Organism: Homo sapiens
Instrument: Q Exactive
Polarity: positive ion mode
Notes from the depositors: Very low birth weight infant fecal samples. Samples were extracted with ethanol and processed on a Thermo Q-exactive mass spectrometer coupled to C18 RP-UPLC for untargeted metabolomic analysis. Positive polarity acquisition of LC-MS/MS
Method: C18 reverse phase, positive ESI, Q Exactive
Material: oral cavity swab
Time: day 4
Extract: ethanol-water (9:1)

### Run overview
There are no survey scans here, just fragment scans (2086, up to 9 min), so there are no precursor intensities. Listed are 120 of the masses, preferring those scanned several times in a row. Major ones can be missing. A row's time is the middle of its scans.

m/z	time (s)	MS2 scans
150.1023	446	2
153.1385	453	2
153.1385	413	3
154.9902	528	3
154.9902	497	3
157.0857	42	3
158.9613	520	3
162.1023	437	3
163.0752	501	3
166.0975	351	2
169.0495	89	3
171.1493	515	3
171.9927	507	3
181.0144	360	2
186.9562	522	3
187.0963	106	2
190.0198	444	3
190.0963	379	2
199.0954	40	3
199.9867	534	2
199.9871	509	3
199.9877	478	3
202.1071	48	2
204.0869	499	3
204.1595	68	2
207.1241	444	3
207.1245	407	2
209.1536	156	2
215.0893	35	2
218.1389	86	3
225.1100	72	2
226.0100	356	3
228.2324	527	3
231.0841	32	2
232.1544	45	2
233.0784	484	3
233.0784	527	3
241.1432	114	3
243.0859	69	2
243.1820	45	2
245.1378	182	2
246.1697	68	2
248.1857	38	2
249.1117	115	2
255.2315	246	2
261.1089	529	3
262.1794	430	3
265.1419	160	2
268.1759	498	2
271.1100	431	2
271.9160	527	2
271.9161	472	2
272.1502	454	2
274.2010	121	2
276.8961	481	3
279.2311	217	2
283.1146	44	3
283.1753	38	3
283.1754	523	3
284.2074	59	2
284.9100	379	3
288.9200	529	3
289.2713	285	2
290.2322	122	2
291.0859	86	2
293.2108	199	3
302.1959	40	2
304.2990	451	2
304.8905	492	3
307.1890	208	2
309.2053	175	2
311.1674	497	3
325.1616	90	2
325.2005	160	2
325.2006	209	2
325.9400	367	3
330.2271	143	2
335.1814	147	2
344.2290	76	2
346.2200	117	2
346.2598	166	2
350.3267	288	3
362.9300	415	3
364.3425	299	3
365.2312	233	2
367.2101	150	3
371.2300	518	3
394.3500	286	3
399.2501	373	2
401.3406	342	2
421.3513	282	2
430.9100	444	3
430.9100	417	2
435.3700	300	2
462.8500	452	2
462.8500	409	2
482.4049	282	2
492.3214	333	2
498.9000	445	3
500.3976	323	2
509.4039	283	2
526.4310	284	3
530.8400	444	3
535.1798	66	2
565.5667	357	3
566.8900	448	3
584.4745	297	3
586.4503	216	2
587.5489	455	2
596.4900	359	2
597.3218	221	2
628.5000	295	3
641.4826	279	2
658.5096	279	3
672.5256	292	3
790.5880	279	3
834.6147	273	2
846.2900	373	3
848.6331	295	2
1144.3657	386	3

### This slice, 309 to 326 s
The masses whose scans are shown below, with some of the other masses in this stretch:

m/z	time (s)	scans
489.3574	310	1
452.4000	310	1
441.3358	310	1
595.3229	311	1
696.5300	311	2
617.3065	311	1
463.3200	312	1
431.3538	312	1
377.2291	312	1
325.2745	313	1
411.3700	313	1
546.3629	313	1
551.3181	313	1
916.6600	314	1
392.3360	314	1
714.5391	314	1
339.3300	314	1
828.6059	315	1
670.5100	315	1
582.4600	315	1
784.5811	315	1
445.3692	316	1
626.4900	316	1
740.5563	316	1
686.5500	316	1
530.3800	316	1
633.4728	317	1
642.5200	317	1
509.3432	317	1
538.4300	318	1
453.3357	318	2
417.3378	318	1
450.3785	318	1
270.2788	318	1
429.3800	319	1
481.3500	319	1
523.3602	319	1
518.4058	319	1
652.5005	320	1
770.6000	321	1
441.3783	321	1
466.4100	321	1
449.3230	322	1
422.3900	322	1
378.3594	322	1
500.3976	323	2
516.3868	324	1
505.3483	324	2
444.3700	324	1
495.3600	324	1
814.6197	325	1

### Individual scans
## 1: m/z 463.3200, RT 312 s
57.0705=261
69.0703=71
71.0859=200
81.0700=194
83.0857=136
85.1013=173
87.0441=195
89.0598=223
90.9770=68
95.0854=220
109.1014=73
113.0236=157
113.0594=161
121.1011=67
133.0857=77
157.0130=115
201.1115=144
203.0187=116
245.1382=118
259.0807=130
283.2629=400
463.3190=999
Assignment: Ion formula probably C29H44NaO3+. This ion alone may not settle the call. Confidence 0.79.
Peak formulas, by exact mass: 57.0705: C4H9+; 69.0703: C5H9+; 71.0859: C5H11+; 81.0700: C6H9+; 83.0857: C6H11+; 85.1013: C6H13+; 87.0441: C4H7O2+; 95.0854: C7H11+; 109.1014: C8H13+; 113.0236: C5H5O3+; 113.0594: C6H9O2+; 121.1011: C9H13+; 283.2629: C18H35O2+; 463.3190: precursor

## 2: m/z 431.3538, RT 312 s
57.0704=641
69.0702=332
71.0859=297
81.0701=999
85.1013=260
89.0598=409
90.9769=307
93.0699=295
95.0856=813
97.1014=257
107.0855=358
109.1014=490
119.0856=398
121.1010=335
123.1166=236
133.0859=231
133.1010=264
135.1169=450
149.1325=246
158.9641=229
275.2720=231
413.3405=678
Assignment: Likely formula C28H46O3 ([M+H]+, ion C28H47O3+). Confidence 0.84.
Peak formulas, by exact mass: 57.0704: C4H9+; 69.0702: C5H9+; 71.0859: C5H11+; 81.0701: C6H9+; 85.1013: C6H13+; 93.0699: C7H9+; 95.0856: C7H11+; 97.1014: C7H13+; 107.0855: C8H11+; 109.1014: C8H13+; 119.0856: C9H11+; 121.1010: C9H13+; 123.1166: C9H15+; 133.1010: C10H13+; 135.1169: C10H15+; 149.1325: C11H17+; 275.2720: C20H35+; 413.3405: C28H45O2+ loss of H2O

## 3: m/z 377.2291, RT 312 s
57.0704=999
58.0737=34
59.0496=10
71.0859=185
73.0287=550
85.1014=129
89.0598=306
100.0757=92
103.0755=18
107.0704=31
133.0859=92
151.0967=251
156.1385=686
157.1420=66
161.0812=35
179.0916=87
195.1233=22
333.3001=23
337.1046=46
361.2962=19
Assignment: Low-mass fragments fit 156.1385 C9H18NO+, 89.0598 C4H9O2+, 85.1014 C6H13+, 73.0287 C3H5O2+, 71.0859 C5H11+, 57.0704 C4H9+. Ranked ion formulas (unconfirmed): C17H33N2O7+, score 0.09.

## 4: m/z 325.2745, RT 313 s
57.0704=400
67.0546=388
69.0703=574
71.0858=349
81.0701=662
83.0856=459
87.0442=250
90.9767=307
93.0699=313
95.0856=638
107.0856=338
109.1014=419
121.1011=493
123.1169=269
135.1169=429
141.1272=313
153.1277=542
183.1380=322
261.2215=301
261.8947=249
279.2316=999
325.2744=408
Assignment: Likely formula C20H36O3 ([M+H]+, ion C20H37O3+). Confidence 0.94. Likely class: Fatty Acyls.
Peak formulas, by exact mass: 57.0704: C4H9+; 67.0546: C5H7+; 69.0703: C5H9+; 71.0858: C5H11+; 81.0701: C6H9+; 83.0856: C6H11+; 87.0442: C4H7O2+; 93.0699: C7H9+; 95.0856: C7H11+; 107.0856: C8H11+; 109.1014: C8H13+; 121.1011: C9H13+; 123.1169: C9H15+; 135.1169: C10H15+; 141.1272: C9H17O+; 153.1277: C10H17O+; 183.1380: C11H19O2+; 261.2215: C18H29O+; 279.2316: C18H31O2+ loss of C2H6O; 325.2744: precursor

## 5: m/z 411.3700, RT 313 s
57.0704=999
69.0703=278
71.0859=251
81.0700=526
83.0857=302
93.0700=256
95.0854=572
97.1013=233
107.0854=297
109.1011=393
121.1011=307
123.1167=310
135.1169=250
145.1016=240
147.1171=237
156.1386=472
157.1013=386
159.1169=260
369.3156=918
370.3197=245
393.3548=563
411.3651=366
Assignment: Low-mass fragments fit 159.1169 C12H15+, 157.1013 C12H13+, 156.1386 C9H18NO+, 147.1171 C11H15+, 145.1016 C11H13+, 135.1169 C10H15+, 123.1167 C9H15+, 121.1011 C9H13+, 109.1011 C8H13+, 107.0854 C8H11+, 97.1013 C7H13+, 95.0854 C7H11+, 93.0700 C7H9+, 83.0857 C6H11+, 81.0700 C6H9+, 71.0859 C5H11+, 69.0703 C5H9+, 57.0704 C4H9+.

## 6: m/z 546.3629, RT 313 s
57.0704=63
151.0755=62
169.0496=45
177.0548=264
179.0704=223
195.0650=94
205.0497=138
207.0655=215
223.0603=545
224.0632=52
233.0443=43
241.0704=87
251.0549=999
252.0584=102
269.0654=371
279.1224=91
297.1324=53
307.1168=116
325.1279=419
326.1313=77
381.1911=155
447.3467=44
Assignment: Likely formula C28H48O9 ([M+NH4]+, ion C28H52NO9+). Confidence 0.88.
Peak formulas, by exact mass: 57.0704: C4H9+; 151.0755: C9H11O2+; 169.0496: C8H9O4+; 177.0548: C10H9O3+; 179.0704: C10H11O3+; 195.0650: C10H11O4+; 205.0497: C11H9O4+; 207.0655: C11H11O4+; 223.0603: C11H11O5+; 233.0443: C12H9O5+; 241.0704: C11H13O6+; 251.0549: C12H11O6+; 269.0654: C12H13O7+; 279.1224: C15H19O5+; 297.1324: C15H21O6+

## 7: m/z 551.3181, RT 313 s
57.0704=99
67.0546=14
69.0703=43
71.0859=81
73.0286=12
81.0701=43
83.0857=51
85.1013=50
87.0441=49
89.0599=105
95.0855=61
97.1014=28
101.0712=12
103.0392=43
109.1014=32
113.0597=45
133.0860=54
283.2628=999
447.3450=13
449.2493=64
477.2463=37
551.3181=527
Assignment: Elutes with scan 6, and the two masses fit one molecule, C28H48O9, as [M+NH4]+ there and [M+Na]+ here. So this ion is probably C28H48NaO9+.
Peak formulas, by exact mass: 57.0704: C4H9+; 69.0703: C5H9+; 71.0859: C5H11+; 81.0701: C6H9+; 83.0857: C6H11+; 85.1013: C6H13+; 87.0441: C4H7O2+; 89.0599: C4H9O2+; 95.0855: C7H11+; 103.0392: C4H7O3+; 113.0597: C6H9O2+; 133.0860: C6H13O3+; 283.2628: C18H35O2+; 449.2493: C23H38NaO7+; 551.3181: precursor

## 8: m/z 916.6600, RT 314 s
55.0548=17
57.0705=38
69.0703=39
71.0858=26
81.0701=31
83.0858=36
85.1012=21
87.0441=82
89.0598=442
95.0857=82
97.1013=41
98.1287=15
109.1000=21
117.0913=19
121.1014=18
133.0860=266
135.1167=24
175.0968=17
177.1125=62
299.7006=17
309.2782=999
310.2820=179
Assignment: Likely CCCCCCCCC=CCCCCCCCC(=O)OCCOCCOCCOCCOCCOCCOCCOCCOCCOCCOCCOCCOCCOCCO or a close isomer (C46H90O16, [M+NH4]+). Confidence 0.73.
Peak formulas, by exact mass: 87.0441: C4H7O2+; 89.0598: C4H9O2+; 95.0857: C7H11+; 97.1013: C7H13+; 133.0860: C6H13O3+; 177.1125: C8H17O4+; 309.2782: C20H37O2+

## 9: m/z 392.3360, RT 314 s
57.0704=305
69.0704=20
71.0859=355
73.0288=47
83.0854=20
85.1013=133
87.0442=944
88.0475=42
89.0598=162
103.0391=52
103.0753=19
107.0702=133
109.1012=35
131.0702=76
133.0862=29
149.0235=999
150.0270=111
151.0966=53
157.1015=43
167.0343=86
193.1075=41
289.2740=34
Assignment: Composition C21H46NO5+; not identified further. Confidence 0.98.
Peak formulas, by exact mass: 57.0704: C4H9+; 71.0859: C5H11+; 73.0288: C3H5O2+; 85.1013: C6H13+; 87.0442: C4H7O2+; 103.0391: C4H7O3+; 107.0702: C4H11O3+; 131.0702: C6H11O3+; 151.0966: C6H15O4+; 157.1015: C12H13+; 193.1075: C8H17O5+

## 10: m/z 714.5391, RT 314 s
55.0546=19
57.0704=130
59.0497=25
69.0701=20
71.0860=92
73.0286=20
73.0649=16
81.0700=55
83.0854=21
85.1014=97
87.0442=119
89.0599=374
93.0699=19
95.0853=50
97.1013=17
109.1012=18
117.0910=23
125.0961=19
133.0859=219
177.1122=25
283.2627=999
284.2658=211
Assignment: Likely formula C36H72O12 ([M+NH4]+, ion C36H76NO12+). This scan alone may not settle the call. Confidence 0.80.
Peak formulas, by exact mass: 57.0704: C4H9+; 71.0860: C5H11+; 81.0700: C6H9+; 85.1014: C6H13+; 87.0442: C4H7O2+; 89.0599: C4H9O2+; 95.0853: C7H11+; 133.0859: C6H13O3+; 283.2627: C18H35O2+
Candidates for C36H72O12 [M+NH4]+, with the chance of each: CCCCCCCCCCCCCCCC(=O)OCCOCCOCCOCCOCCOCCOCCOCCOCCOCCO (43%); other (57%)

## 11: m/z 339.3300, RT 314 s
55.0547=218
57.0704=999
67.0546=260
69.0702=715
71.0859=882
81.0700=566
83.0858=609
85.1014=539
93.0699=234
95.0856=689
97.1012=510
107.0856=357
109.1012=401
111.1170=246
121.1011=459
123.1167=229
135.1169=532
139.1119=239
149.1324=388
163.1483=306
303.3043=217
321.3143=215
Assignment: Low-mass fragments fit 135.1169 C10H15+, 123.1167 C9H15+, 121.1011 C9H13+, 111.1170 C8H15+, 109.1012 C8H13+, 107.0856 C8H11+, 97.1012 C7H13+, 95.0856 C7H11+, 93.0699 C7H9+, 85.1014 C6H13+, 83.0858 C6H11+, 81.0700 C6H9+, 71.0859 C5H11+, 69.0702 C5H9+, 67.0546 C5H7+, 57.0704 C4H9+, 55.0547 C4H7+.

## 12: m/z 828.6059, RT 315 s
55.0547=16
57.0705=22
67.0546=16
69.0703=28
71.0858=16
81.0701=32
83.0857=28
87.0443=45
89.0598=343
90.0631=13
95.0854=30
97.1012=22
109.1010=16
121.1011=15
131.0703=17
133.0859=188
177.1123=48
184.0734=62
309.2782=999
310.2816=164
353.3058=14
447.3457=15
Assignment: [M+NH4]+ of C42H82O14; a weak lead is CCCCCCCCC=CCCCCCCCC(=O)OCCOCCOCCOCCOCCOCCOCCOCCOCCOCCOCCOCCO or something close to it. Confidence 0.69.
Peak formulas, by exact mass: 87.0443: C4H7O2+; 89.0598: C4H9O2+; 133.0859: C6H13O3+; 177.1123: C8H17O4+; 309.2782: C20H37O2+

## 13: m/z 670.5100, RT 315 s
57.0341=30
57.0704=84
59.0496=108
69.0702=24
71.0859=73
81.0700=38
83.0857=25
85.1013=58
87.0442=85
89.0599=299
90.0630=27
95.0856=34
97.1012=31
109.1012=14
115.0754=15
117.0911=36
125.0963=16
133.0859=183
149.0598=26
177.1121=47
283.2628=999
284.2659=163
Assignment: Likely CCCCCCCCCCCCCCCC(=O)OCCOCCOCCOCCOCCOCCOCCOCCOCCO or a close isomer (C34H68O11, [M+NH4]+). Confidence 0.74. Likely class: Fatty Acyls.
Peak formulas, by exact mass: 57.0704: C4H9+; 59.0496: C3H7O+; 71.0859: C5H11+; 85.1013: C6H13+; 87.0442: C4H7O2+; 89.0599: C4H9O2+; 133.0859: C6H13O3+; 177.1121: C8H17O4+; 283.2628: C18H35O2+

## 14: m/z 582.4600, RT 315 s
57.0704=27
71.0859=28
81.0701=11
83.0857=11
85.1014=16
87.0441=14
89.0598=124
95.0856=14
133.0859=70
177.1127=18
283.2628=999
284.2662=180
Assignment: Likely CCCCCCCCCCCCCCCC(=O)OCCOCCOCCOCCOCCOCCOCCO or a close isomer (C30H60O9, [M+NH4]+). Confidence 0.74. Likely class: Fatty Acyls.
Peak formulas, by exact mass: 89.0598: C4H9O2+; 133.0859: C6H13O3+; 283.2628: C18H35O2+

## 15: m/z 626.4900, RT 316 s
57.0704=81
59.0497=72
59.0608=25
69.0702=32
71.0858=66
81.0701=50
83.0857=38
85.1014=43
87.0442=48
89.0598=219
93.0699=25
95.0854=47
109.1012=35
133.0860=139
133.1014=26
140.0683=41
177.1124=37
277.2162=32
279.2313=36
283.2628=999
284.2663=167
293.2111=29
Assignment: Low-mass fragments fit 89.0598 C4H9O2+, 71.0858 C5H11+, 59.0497 C3H7O+, 57.0704 C4H9+.

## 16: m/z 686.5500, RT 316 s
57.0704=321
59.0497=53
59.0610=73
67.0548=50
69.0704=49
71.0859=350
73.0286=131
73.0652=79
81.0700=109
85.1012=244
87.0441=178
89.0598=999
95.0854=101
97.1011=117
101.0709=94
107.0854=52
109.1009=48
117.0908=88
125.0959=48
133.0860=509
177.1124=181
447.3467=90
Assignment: Low-mass fragments fit 107.0854 C8H11+, 101.0709 C4H9N2O+, 97.1011 C7H13+, 95.0854 C7H11+, 89.0598 C4H9O2+, 87.0441 C4H7O2+, 85.1012 C6H13+, 81.0700 C6H9+, 73.0652 C4H9O+, 73.0286 C3H5O2+, 71.0859 C5H11+, 67.0548 C5H7+, 59.0610 C2H7N2+, 59.0497 C3H7O+, 57.0704 C4H9+.

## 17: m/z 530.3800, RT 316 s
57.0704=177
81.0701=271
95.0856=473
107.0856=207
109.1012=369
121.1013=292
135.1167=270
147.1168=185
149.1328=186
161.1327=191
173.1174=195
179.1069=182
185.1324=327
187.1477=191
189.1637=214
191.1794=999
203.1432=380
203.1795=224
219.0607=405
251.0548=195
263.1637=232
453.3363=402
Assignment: Ion formula probably C32H52NO5+. This scan alone may not settle the call. Confidence 0.69.
Peak formulas, by exact mass: 57.0704: C4H9+; 81.0701: C6H9+; 95.0856: C7H11+; 107.0856: C8H11+; 109.1012: C8H13+; 121.1013: C9H13+; 135.1167: C10H15+; 147.1168: C11H15+; 149.1328: C11H17+; 161.1327: C12H17+; 173.1174: C9H17O3+; 179.1069: C11H15O2+; 185.1324: C14H17+; 187.1477: C14H19+; 189.1637: C14H21+; 191.1794: C14H23+; 203.1432: C14H19O+; 203.1795: C15H23+; 263.1637: C16H23O3+; 453.3363: C30H45O3+ loss of C2H7NO2

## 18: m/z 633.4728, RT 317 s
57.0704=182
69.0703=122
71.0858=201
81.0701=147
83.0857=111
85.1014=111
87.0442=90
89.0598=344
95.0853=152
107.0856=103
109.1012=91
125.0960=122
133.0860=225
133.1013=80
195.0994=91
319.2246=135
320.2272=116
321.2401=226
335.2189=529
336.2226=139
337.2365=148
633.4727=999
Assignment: Likely formula C36H66O7 ([M+Na]+, ion C36H66NaO7+). Confidence 0.75.
Peak formulas, by exact mass: 57.0704: C4H9+; 69.0703: C5H9+; 71.0858: C5H11+; 81.0701: C6H9+; 83.0857: C6H11+; 85.1014: C6H13+; 87.0442: C4H7O2+; 95.0853: C7H11+; 107.0856: C8H11+; 109.1012: C8H13+; 125.0960: C8H13O+; 133.1013: C10H13+; 195.0994: C9H16NaO3+; 319.2246: C18H32NaO3+; 321.2401: C18H34NaO3+; 335.2189: C18H32NaO4+; 633.4727: precursor

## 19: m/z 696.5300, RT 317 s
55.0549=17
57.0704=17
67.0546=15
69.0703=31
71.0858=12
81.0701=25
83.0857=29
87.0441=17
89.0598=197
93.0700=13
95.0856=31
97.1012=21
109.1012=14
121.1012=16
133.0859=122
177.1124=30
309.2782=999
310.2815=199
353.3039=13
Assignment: [M+NH4]+ of C36H70O11; a weak lead is CCCCCCCCC=CCCCCCCCC(=O)OCCOCCOCCOCCOCCOCCOCCOCCOCCO or something close to it. Confidence 0.65. Likely class: Fatty Acyls.
Peak formulas, by exact mass: 89.0598: C4H9O2+; 133.0859: C6H13O3+; 309.2782: C20H37O2+

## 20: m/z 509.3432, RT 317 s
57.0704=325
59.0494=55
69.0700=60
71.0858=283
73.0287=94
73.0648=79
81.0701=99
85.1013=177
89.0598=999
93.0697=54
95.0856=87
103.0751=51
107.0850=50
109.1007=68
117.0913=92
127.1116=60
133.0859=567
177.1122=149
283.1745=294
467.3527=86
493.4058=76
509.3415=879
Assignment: Ion formula probably C27H50NaO7+.
Peak formulas, by exact mass: 57.0704: C4H9+; 59.0494: C3H7O+; 69.0700: C5H9+; 71.0858: C5H11+; 73.0287: C3H5O2+; 73.0648: C4H9O+; 81.0701: C6H9+; 85.1013: C6H13+; 93.0697: C7H9+; 95.0856: C7H11+; 103.0751: C5H11O2+; 107.0850: C8H11+; 109.1007: C8H13+; 117.0913: C6H13O2+; 127.1116: C8H15O+; 283.1745: C12H27O7+; 509.3415: precursor

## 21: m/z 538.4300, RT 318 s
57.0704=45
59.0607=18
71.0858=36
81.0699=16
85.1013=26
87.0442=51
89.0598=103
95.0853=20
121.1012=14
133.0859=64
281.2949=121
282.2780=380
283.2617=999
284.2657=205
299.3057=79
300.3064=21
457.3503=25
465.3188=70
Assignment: Ion formula probably C28H60NO8+. Confidence 0.62.
Peak formulas, by exact mass: 57.0704: C4H9+; 87.0442: C4H7O2+; 282.2780: C18H36NO+; 283.2617: C18H35O2+

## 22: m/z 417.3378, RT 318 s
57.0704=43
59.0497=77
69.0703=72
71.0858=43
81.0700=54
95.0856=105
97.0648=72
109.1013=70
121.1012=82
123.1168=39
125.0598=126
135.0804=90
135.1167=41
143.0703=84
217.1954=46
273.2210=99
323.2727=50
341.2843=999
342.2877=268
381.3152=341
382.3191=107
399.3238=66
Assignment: Likely formula C27H44O3 ([M+H]+, ion C27H45O3+). Confidence 0.76.
Peak formulas, by exact mass: 57.0704: C4H9+; 59.0497: C3H7O+; 69.0703: C5H9+; 71.0858: C5H11+; 81.0700: C6H9+; 95.0856: C7H11+; 97.0648: C6H9O+; 109.1013: C8H13+; 121.1012: C9H13+; 125.0598: C7H9O2+; 135.0804: C9H11O+; 135.1167: C10H15+; 143.0703: C7H11O3+; 217.1954: C16H25+; 273.2210: C19H29O+; 323.2727: C24H35+; 341.2843: C24H37O+ loss of C3H8O2; 381.3152: C27H41O+ loss of 2 H2O; 399.3238: C27H43O2+ loss of H2O
Candidates for C27H44O3 [M+H]+, with the chance of each: Calcitriol, C=C1C(=CC=C2CCCC3(C)C2CCC3C(C)CCCC(C)(C)O)CC(O)CC1O (11%); Paricalcitol, CC(C=CC(C)C(C)(C)O)C1CCC2C(=CC=C3CC(O)CC(O)C3)CCCC21C (5%); C=C1CCC(O)C(O)C1=CC=C1CCCC2(C)C1CCC2C(C)CCCC(C)(C)O (4%); Secalciferol, C=C1CCC(O)CC1=CC=C1CCCC2(C)C1CCC2C(C)CCC(O)C(C)(C)O (3%); other (77%)

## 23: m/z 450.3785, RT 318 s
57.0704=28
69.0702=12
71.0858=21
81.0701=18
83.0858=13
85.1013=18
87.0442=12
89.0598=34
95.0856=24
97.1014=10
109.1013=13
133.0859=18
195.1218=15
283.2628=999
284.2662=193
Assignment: Composition C24H52NO6+; not identified further. Much of the strong signal is not assigned to this ion.

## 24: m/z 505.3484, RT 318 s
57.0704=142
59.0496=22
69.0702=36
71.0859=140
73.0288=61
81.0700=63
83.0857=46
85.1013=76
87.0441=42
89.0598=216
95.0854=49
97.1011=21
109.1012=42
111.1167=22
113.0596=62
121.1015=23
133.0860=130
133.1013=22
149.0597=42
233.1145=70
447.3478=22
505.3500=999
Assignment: Ion formula probably C30H49O6+. This scan alone may not settle the call. Confidence 0.77.
Peak formulas, by exact mass: 57.0704: C4H9+; 59.0496: C3H7O+; 69.0702: C5H9+; 71.0859: C5H11+; 73.0288: C3H5O2+; 81.0700: C6H9+; 83.0857: C6H11+; 85.1013: C6H13+; 87.0441: C4H7O2+; 95.0854: C7H11+; 97.1011: C7H13+; 109.1012: C8H13+; 111.1167: C8H15+; 113.0596: C6H9O2+; 121.1015: C9H13+; 133.1013: C10H13+; 149.0597: C9H9O2+; 447.3478: C28H47O4+ loss of C2H2O2; 505.3500: precursor

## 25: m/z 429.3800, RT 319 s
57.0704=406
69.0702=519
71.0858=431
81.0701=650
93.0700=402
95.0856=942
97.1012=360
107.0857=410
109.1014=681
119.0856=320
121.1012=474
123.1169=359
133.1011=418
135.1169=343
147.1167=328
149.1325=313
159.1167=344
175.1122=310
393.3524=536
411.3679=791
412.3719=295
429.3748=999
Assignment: Low-mass fragments fit 159.1167 C12H15+, 149.1325 C11H17+, 147.1167 C11H15+, 135.1169 C10H15+, 133.1011 C10H13+, 123.1169 C9H15+, 121.1012 C9H13+, 119.0856 C9H11+, 109.1014 C8H13+, 107.0857 C8H11+, 97.1012 C7H13+, 95.0856 C7H11+, 93.0700 C7H9+, 81.0701 C6H9+, 71.0858 C5H11+, 69.0702 C5H9+, 57.0704 C4H9+. Ranked ion formulas (unconfirmed): C23H49N4O3+, score 0.33.

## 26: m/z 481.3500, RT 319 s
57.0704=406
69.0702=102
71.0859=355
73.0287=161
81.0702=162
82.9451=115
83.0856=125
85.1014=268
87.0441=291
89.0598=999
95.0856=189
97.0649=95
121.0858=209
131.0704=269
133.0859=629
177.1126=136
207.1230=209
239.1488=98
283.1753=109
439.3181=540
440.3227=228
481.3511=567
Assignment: Low-mass fragments fit 121.0858 C5H13O3+, 95.0856 C7H11+, 89.0598 C4H9O2+, 87.0441 C4H7O2+, 85.1014 C6H13+, 83.0856 C6H11+, 81.0702 C6H9+, 73.0287 C3H5O2+, 71.0859 C5H11+, 69.0702 C5H9+, 57.0704 C4H9+.

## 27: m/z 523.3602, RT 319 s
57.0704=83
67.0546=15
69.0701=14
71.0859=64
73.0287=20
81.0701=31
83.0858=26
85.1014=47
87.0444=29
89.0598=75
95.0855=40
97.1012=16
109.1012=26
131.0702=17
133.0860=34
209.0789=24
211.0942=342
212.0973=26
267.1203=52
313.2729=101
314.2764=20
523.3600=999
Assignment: Ion formula probably C28H52NaO7+.
Peak formulas, by exact mass: 57.0704: C4H9+; 67.0546: C5H7+; 69.0701: C5H9+; 71.0859: C5H11+; 73.0287: C3H5O2+; 81.0701: C6H9+; 83.0858: C6H11+; 85.1014: C6H13+; 87.0444: C4H7O2+; 95.0855: C7H11+; 97.1012: C7H13+; 109.1012: C8H13+; 131.0702: C6H11O3+; 209.0789: C9H14NaO4+; 211.0942: C9H16NaO4+; 267.1203: C12H20NaO5+; 313.2729: C19H37O3+; 523.3600: precursor

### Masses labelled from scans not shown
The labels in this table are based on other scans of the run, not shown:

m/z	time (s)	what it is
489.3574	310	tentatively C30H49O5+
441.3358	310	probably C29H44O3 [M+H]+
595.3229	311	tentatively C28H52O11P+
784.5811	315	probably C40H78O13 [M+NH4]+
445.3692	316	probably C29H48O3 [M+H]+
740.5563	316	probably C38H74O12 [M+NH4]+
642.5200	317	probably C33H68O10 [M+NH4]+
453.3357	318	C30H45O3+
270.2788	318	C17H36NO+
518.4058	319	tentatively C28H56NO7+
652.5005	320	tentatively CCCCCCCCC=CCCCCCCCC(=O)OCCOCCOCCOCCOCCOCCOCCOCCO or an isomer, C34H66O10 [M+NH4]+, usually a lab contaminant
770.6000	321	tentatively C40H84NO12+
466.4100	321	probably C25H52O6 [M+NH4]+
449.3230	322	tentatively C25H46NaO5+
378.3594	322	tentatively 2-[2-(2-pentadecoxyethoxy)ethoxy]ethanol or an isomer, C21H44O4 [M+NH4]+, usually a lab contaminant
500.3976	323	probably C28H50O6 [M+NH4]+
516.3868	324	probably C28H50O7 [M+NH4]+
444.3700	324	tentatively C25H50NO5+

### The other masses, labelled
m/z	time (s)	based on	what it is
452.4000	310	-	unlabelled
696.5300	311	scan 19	tentatively CCCCCCCCC=CCCCCCCCC(=O)OCCOCCOCCOCCOCCOCCOCCOCCOCCO or an isomer, C36H70O11 [M+NH4]+, usually a lab contaminant
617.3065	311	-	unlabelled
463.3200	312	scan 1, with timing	probably [M+Na]+ of the molecule that gives 441.3358 (C29H44O3)
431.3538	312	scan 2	probably C28H46O3 [M+H]+
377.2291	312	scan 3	unlabelled
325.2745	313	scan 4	probably C20H36O3 [M+H]+
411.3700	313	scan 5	unlabelled
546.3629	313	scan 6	probably C28H48O9 [M+NH4]+
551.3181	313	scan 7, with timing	probably [M+Na]+ of the molecule that gives 546.3629 (C28H48O9)
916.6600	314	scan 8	likely CCCCCCCCC=CCCCCCCCC(=O)OCCOCCOCCOCCOCCOCCOCCOCCOCCOCCOCCOCCOCCOCCO or an isomer, C46H90O16 [M+NH4]+, usually a lab contaminant
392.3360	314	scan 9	C21H46NO5+
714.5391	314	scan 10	probably C36H72O12 [M+NH4]+
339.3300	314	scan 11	unlabelled
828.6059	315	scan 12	tentatively CCCCCCCCC=CCCCCCCCC(=O)OCCOCCOCCOCCOCCOCCOCCOCCOCCOCCOCCOCCO or an isomer, C42H82O14 [M+NH4]+, usually a lab contaminant
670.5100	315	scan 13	likely CCCCCCCCCCCCCCCC(=O)OCCOCCOCCOCCOCCOCCOCCOCCOCCO or an isomer, C34H68O11 [M+NH4]+, usually a lab contaminant
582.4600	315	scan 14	likely CCCCCCCCCCCCCCCC(=O)OCCOCCOCCOCCOCCOCCOCCO or an isomer, C30H60O9 [M+NH4]+, usually a lab contaminant
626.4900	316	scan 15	unlabelled
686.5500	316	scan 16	unlabelled
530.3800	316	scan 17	tentatively C32H52NO5+
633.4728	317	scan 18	probably C36H66O7 [M+Na]+
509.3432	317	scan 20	tentatively C27H50NaO7+
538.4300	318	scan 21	tentatively C28H60NO8+
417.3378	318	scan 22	probably C27H44O3 [M+H]+
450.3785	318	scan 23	probably C24H52NO6+ (the spectrum may be mixed)
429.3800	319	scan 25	unlabelled
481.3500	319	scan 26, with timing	probably [M+H-H2O]+ of the molecule that gives 516.3868 (C28H50O7)
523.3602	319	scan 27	tentatively C28H52NaO7+
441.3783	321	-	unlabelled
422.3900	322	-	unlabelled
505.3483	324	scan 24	tentatively C30H49O6+
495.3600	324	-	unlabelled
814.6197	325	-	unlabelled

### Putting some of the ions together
- At 310 s, 2 masses probably come from one molecule, C29H44O3: 441.3358 [M+H]+ and 463.3200 [M+Na]+.
- At 313 s, 2 masses probably come from one molecule, C28H48O9: 546.3629 [M+NH4]+ and 551.3181 [M+Na]+.
- At 324 s, 2 masses probably come from one molecule, C28H50O7: 516.3868 [M+NH4]+ and 481.3500 [M+H-H2O]+.